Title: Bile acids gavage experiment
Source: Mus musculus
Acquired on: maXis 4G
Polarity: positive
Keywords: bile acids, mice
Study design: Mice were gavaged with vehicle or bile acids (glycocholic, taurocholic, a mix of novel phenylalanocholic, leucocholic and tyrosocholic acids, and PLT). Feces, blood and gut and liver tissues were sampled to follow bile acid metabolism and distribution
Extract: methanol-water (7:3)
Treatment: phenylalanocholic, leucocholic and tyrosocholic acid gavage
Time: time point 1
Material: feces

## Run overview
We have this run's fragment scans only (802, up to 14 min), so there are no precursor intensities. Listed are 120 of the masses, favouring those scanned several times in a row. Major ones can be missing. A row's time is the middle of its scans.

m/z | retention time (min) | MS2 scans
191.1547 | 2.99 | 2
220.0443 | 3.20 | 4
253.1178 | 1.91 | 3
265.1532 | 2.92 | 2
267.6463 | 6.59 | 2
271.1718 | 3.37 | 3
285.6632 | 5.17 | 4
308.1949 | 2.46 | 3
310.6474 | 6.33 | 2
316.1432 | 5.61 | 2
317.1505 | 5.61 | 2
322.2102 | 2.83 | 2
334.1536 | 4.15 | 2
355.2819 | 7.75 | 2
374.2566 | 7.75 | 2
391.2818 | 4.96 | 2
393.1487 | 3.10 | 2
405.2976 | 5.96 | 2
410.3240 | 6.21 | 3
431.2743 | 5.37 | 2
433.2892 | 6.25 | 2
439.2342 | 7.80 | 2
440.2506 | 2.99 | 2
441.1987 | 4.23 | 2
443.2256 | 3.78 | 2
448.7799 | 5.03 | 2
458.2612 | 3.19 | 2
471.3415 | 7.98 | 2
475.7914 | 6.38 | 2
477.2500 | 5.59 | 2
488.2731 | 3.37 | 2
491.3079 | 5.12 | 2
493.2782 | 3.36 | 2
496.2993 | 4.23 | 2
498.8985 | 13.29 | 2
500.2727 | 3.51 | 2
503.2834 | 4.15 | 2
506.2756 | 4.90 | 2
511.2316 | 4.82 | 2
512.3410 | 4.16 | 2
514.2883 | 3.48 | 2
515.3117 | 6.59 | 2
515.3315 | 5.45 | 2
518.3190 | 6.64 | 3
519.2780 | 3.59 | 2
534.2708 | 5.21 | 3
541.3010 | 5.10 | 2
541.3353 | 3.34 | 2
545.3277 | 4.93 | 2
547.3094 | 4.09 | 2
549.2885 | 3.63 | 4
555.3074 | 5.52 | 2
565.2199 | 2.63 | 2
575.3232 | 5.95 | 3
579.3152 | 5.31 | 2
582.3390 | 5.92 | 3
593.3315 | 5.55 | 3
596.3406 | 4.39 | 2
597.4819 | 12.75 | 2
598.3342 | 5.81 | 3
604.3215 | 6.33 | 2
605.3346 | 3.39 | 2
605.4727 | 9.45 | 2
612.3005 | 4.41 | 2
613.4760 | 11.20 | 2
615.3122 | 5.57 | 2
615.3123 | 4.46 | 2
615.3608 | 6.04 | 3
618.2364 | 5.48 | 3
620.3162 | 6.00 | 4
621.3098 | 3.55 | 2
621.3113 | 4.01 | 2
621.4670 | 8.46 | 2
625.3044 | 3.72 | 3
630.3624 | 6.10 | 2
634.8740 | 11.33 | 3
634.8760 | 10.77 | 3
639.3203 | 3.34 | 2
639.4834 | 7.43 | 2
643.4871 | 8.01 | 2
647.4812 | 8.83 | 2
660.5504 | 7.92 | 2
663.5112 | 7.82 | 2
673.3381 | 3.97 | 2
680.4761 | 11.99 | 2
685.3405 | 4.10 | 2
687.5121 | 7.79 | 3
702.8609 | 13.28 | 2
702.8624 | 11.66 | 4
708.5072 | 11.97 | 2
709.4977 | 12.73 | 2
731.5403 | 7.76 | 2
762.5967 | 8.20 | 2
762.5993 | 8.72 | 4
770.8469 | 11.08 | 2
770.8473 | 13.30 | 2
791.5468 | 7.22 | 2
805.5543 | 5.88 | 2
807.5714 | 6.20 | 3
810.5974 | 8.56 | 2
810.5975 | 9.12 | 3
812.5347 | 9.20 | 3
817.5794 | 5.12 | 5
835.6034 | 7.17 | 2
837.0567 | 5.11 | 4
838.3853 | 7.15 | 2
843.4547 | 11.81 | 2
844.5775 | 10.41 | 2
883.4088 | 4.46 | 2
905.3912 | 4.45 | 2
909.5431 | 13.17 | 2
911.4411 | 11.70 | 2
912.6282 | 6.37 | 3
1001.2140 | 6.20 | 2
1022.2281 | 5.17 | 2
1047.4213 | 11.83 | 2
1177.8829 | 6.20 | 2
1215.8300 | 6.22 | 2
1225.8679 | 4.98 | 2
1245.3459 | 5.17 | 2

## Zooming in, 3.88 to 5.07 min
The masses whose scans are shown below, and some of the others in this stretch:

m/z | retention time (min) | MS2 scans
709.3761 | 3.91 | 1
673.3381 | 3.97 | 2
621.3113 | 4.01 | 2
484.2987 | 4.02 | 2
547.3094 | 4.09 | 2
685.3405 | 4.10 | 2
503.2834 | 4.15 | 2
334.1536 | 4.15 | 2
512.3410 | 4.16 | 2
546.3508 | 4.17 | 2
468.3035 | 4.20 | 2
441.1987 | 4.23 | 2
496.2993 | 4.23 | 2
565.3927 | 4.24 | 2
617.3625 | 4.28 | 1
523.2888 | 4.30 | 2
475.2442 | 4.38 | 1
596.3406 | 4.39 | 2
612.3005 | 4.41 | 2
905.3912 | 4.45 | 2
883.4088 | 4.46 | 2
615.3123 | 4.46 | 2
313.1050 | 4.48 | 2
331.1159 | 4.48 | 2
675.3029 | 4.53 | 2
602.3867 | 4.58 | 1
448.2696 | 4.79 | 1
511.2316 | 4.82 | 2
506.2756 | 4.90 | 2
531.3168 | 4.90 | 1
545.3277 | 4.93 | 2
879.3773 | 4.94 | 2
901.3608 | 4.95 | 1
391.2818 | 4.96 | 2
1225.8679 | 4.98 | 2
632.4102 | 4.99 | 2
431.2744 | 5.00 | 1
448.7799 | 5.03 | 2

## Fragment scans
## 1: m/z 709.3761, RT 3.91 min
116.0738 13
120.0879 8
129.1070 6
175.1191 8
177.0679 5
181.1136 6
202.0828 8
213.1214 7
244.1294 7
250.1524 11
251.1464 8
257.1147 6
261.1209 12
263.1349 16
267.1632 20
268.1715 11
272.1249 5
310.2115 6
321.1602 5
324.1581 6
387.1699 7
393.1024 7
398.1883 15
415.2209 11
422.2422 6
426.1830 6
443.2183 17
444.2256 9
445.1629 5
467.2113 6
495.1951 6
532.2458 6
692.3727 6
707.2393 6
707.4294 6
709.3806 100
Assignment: Formula C40H46F2N8O2 ([M+H]+), rings plus double bonds: 21. No structure assigned.
Annotated peaks:
m/z 709.3806 precursor
m/z 692.3727 C40H46F2N8O+•
m/z 495.1951 C28H24FN6O2+
m/z 445.1629 C31H22FO2+
m/z 444.2256 C28H28F2N3+
m/z 422.2422 C26H30F2N3+
m/z 251.1464 C15H20FO2+
m/z 244.1294 C11H14N7+
m/z 202.0828 C8H8N7+
m/z 175.1191 C6H15N4O2+
m/z 129.1070 C8H14F+

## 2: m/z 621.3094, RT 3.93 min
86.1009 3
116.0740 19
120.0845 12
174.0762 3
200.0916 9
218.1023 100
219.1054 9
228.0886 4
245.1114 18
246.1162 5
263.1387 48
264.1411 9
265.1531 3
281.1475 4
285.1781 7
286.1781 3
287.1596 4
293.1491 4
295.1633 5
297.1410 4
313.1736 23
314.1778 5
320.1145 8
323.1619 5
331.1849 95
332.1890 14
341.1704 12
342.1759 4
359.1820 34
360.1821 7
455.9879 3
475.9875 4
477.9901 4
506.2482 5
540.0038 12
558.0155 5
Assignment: Ion C30H45N4O10+, likely [M+H]+ of C30H44N4O10; structure open.
Annotated peaks:
m/z 506.2482 C25H36N3O8+
m/z 360.1821 C20H26NO5+
m/z 359.1820 C16H27N2O7+
m/z 341.1704 C16H25N2O6+
m/z 323.1619 C16H23N2O5+
m/z 320.1145 C16H18NO6+
m/z 285.1781 C9H25N4O6+
m/z 263.1387 C14H19N2O3+
m/z 245.1114 C5H17N4O7+
m/z 228.0886 C10H14NO5+
m/z 218.1023 C9H16NO5+
m/z 200.0916 C9H14NO4+

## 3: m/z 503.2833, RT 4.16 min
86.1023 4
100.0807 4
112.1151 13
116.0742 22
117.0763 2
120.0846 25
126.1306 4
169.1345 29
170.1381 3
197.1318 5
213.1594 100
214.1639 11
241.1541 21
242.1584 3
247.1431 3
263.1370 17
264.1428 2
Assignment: Ion formula C26H39N4O6+; adduct and structure open.
Annotated peaks:
m/z 241.1541 C12H21N2O3+
m/z 213.1594 C11H21N2O2+
m/z 197.1318 C15H17+
m/z 169.1345 C9H17N2O+

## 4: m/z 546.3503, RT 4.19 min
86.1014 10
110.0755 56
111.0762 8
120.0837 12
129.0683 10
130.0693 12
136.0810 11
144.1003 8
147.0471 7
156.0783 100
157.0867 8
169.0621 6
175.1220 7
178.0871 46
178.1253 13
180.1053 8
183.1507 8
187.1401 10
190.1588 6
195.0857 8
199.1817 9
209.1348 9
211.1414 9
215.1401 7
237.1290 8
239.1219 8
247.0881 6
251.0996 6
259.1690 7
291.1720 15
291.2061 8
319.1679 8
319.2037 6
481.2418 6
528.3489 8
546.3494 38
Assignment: Ion formula C30H48N3O6+; adduct and structure open.
Annotated peaks:
m/z 546.3494 precursor
m/z 319.2037 C18H27N2O3+
m/z 319.1679 C17H23N2O4+
m/z 291.2061 C17H27N2O2+
m/z 291.1720 C16H23N2O3+
m/z 259.1690 C17H23O2+
m/z 247.0881 C16H11N2O+
m/z 237.1290 C17H17O+
m/z 215.1401 C10H19N2O3+
m/z 199.1817 C11H23N2O+
m/z 195.0857 C7H15O6+
m/z 190.1588 C13H20N+
m/z 183.1507 C10H19N2O+
m/z 178.0871 C10H12NO2+
m/z 175.1220 C11H15N2+
m/z 169.0621 C7H9N2O3+
m/z 157.0867 C8H13O3+

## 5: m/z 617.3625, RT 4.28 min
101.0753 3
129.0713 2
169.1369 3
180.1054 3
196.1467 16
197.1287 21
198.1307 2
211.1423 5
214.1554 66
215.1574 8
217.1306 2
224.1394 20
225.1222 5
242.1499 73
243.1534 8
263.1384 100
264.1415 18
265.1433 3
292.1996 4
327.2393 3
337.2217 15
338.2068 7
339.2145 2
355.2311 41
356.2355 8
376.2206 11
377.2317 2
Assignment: Ion C31H49N6O7+, likely [M+H]+ of C31H48N6O7; structure open. Class: Polypeptides.
Annotated peaks:
m/z 376.2206 C15H30N5O6+
m/z 355.2311 C12H31N6O6+
m/z 338.2068 C17H28N3O4+
m/z 292.1996 C11H26N5O4+
m/z 263.1384 C14H19N2O3+
m/z 242.1499 C11H20N3O3+
m/z 224.1394 C11H18N3O2+
m/z 214.1554 C10H20N3O2+
m/z 197.1287 C10H17N2O2+

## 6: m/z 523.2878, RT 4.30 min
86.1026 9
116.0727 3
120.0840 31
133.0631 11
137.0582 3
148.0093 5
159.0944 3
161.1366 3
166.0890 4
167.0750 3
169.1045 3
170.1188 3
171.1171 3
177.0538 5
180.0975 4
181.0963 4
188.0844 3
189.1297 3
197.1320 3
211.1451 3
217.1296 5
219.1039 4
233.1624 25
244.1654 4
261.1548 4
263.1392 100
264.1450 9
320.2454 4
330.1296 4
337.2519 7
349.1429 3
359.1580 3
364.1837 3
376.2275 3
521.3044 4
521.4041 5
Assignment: Ion C29H39N4O5+, likely [M+H]+ of C29H38N4O5; structure open.
Structure candidates for C29H38N4O5 [M+H]+, most likely first:
CCC(C)C(NC(=O)C(N)Cc1ccccc1)C(=O)N1CCCC1C(=O)NC(Cc1ccccc1)C(=O)O (in silico) (0.10)
CC(C)CC(NC(=O)C(N)Cc1ccccc1)C(=O)N1CCCC1C(=O)NC(Cc1ccccc1)C(=O)O (in silico) (0.09)
something else (0.81)
Annotated peaks:
m/z 337.2519 C24H33O+
m/z 263.1392 C14H19N2O3+
m/z 244.1654 C11H22N3O3+
m/z 217.1296 C8H17N4O3+
m/z 181.0963 C9H13N2O2+
m/z 180.0975 C5H14N3O4+
m/z 133.0631 C7H7N3+•

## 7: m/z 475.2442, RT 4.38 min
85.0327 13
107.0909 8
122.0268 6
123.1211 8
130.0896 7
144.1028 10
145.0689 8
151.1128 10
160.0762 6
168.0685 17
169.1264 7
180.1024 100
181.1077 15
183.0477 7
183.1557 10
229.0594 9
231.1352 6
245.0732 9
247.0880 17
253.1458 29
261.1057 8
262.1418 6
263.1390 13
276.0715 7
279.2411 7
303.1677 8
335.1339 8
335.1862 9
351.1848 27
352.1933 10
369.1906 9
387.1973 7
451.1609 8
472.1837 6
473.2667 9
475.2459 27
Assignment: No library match. Formula: undetermined. By mass alone: 151.1128 C10H15O+, 144.1028 C7H14NO2+.

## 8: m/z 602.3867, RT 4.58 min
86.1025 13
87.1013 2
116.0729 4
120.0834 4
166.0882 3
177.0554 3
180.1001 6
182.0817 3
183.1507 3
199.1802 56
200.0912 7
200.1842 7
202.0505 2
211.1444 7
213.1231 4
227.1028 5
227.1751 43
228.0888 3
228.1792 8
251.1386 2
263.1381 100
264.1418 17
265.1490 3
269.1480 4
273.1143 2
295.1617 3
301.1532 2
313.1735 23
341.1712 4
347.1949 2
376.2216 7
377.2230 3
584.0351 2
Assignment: Ion C32H52N5O6+, likely [M+H]+ of C32H51N5O6; structure open. Class: Polypeptides.
Structure candidates for C32H51N5O6 [M+H]+, most likely first:
CCC(C)C(N)C(=O)NC(C(=O)NC(C(=O)N1CCCC1C(=O)NC(Cc1ccccc1)C(=O)O)C(C)CC)C(C)CC (in silico) (0.11)
something else (0.89)
Annotated peaks:
m/z 341.1712 C16H25N2O6+
m/z 313.1735 C13H23N5O4+•
m/z 227.1751 C12H23N2O2+
m/z 227.1028 C10H15N2O4+
m/z 211.1444 C11H19N2O2+
m/z 200.0912 C9H14NO4+
m/z 199.1802 C11H23N2O+

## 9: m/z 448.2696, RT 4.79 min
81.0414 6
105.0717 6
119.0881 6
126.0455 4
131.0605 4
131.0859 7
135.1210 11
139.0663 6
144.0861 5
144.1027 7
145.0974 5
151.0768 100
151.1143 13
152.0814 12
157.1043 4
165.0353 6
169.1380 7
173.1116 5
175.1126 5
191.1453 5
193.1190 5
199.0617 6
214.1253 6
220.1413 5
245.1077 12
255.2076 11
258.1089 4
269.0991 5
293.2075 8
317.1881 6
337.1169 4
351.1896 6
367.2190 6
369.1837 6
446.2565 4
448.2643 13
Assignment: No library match. Formula: undetermined. By mass alone: 151.0768 C9H11O2+, 131.0859 C10H11+.

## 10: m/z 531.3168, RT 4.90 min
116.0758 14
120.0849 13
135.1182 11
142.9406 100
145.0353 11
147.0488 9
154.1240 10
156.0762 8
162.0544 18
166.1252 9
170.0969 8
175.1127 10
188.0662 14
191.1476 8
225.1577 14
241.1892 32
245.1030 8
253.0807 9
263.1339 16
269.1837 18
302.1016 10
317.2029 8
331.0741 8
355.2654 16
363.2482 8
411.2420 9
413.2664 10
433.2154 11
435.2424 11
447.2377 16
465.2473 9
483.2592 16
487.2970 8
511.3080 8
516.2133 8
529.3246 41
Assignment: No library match. Formula: undetermined. By mass alone: 170.0969 C12H12N+, 154.1240 C9H16NO+, 135.1182 C10H15+.

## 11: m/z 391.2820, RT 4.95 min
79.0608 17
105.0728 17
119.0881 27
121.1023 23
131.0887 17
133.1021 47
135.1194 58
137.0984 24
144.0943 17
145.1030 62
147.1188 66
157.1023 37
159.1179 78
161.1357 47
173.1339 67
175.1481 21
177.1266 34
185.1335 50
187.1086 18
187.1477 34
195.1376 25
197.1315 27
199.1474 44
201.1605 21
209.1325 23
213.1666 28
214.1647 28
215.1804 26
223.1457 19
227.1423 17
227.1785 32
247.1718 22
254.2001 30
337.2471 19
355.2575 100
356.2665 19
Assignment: Ion C24H39O4+, likely [M+H]+ of C24H38O4; structure open.

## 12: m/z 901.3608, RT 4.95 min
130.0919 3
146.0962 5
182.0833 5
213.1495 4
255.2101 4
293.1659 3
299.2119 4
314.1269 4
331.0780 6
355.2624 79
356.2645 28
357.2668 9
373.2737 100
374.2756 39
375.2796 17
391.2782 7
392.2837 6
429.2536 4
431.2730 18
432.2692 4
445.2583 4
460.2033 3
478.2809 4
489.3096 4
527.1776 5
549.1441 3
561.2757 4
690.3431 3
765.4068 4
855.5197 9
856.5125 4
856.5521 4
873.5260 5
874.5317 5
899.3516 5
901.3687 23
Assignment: Ion C48H54N4NaO12+, likely [M+Na]+ of C48H54N4O12; structure open. Another ion of the same compound would help confirm this.
Annotated peaks:
m/z 901.3687 precursor
m/z 391.2782 C19H39N2O6+
m/z 146.0962 C10H12N+

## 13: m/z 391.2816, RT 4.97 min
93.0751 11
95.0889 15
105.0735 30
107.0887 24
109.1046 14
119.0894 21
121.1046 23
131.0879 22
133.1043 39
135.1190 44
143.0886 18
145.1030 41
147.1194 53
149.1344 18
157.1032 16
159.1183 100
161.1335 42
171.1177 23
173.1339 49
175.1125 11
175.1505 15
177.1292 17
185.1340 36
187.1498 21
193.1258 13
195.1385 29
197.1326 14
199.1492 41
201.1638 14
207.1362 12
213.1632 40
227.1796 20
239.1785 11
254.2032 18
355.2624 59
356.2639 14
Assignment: Ion formula C24H39O4+; adduct and structure open. Class: Steroids and steroid derivatives.
Annotated peaks:
m/z 355.2624 C24H35O2+ loss of 2 H2O
m/z 254.2032 C19H26+•
m/z 227.1796 C17H23+
m/z 213.1632 C16H21+
m/z 201.1638 C15H21+
m/z 199.1492 C15H19+
m/z 197.1326 C15H17+
m/z 195.1385 C12H19O2+
m/z 187.1498 C14H19+
m/z 185.1340 C14H17+
m/z 175.1125 C12H15O+
m/z 173.1339 C13H17+
m/z 171.1177 C13H15+
m/z 161.1335 C12H17+
m/z 159.1183 C12H15+

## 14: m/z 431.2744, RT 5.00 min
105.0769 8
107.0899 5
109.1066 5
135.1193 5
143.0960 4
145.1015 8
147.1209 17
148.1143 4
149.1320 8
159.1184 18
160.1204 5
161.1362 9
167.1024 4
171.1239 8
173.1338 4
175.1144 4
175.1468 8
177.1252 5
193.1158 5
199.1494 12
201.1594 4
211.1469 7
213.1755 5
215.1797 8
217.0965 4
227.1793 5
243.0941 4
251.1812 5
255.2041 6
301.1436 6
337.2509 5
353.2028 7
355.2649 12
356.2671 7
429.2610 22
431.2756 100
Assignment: Ion formula C24H40NaO5+; adduct and structure open.

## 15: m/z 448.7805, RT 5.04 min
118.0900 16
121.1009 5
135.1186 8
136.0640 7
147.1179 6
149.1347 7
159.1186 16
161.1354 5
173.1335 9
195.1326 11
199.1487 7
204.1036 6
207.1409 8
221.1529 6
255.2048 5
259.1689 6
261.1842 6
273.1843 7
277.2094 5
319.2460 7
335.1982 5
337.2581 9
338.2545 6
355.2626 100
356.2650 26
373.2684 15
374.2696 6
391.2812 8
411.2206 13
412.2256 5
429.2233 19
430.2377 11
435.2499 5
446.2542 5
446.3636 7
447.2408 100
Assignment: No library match. Formula: undetermined. By mass alone: 173.1335 C13H17+, 147.1179 C11H15+, 121.1009 C9H13+.

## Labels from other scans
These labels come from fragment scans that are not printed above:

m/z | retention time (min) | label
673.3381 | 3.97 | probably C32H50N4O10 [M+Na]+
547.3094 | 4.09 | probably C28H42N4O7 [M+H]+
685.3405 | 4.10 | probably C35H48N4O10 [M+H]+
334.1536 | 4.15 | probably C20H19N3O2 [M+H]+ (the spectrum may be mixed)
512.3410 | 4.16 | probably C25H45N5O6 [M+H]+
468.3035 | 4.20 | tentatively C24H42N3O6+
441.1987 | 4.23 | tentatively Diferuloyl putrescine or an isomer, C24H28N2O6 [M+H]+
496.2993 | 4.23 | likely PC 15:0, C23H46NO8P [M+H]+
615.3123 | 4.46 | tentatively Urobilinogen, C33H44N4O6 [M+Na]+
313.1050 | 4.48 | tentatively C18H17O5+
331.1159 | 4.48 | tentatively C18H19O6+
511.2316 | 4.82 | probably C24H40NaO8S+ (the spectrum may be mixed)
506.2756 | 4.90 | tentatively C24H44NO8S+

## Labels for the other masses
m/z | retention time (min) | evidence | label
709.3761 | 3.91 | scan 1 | probably C40H46F2N8O2 [M+H]+
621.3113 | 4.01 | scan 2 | probably C30H44N4O10 [M+H]+
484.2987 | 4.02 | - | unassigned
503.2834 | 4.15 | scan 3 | C26H39N4O6+
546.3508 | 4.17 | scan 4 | C30H48N3O6+
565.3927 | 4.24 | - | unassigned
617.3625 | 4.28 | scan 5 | probably C31H48N6O7 [M+H]+
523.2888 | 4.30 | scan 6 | probably C29H38N4O5 [M+H]+
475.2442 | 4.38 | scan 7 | unassigned
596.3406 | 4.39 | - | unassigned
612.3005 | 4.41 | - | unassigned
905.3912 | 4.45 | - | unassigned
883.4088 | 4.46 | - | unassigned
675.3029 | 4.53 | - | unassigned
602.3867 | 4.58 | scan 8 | probably C32H51N5O6 [M+H]+
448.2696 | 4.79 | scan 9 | unassigned
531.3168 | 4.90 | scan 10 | unassigned
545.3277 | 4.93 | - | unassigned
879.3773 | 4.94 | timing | probably [M+H]+ of the molecule that gives 901.3608 (C48H54N4O12)
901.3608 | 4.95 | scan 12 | probably C48H54N4O12 [M+Na]+
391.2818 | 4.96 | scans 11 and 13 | probably C24H38O4 [M+H]+
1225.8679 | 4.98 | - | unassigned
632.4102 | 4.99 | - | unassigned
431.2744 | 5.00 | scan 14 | probably C24H40NaO5+
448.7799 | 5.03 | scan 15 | unassigned

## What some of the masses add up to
- At 4.95 min, 2 masses probably come from one molecule, C48H54N4O12: 901.3608 [M+Na]+ and 879.3773 [M+H]+.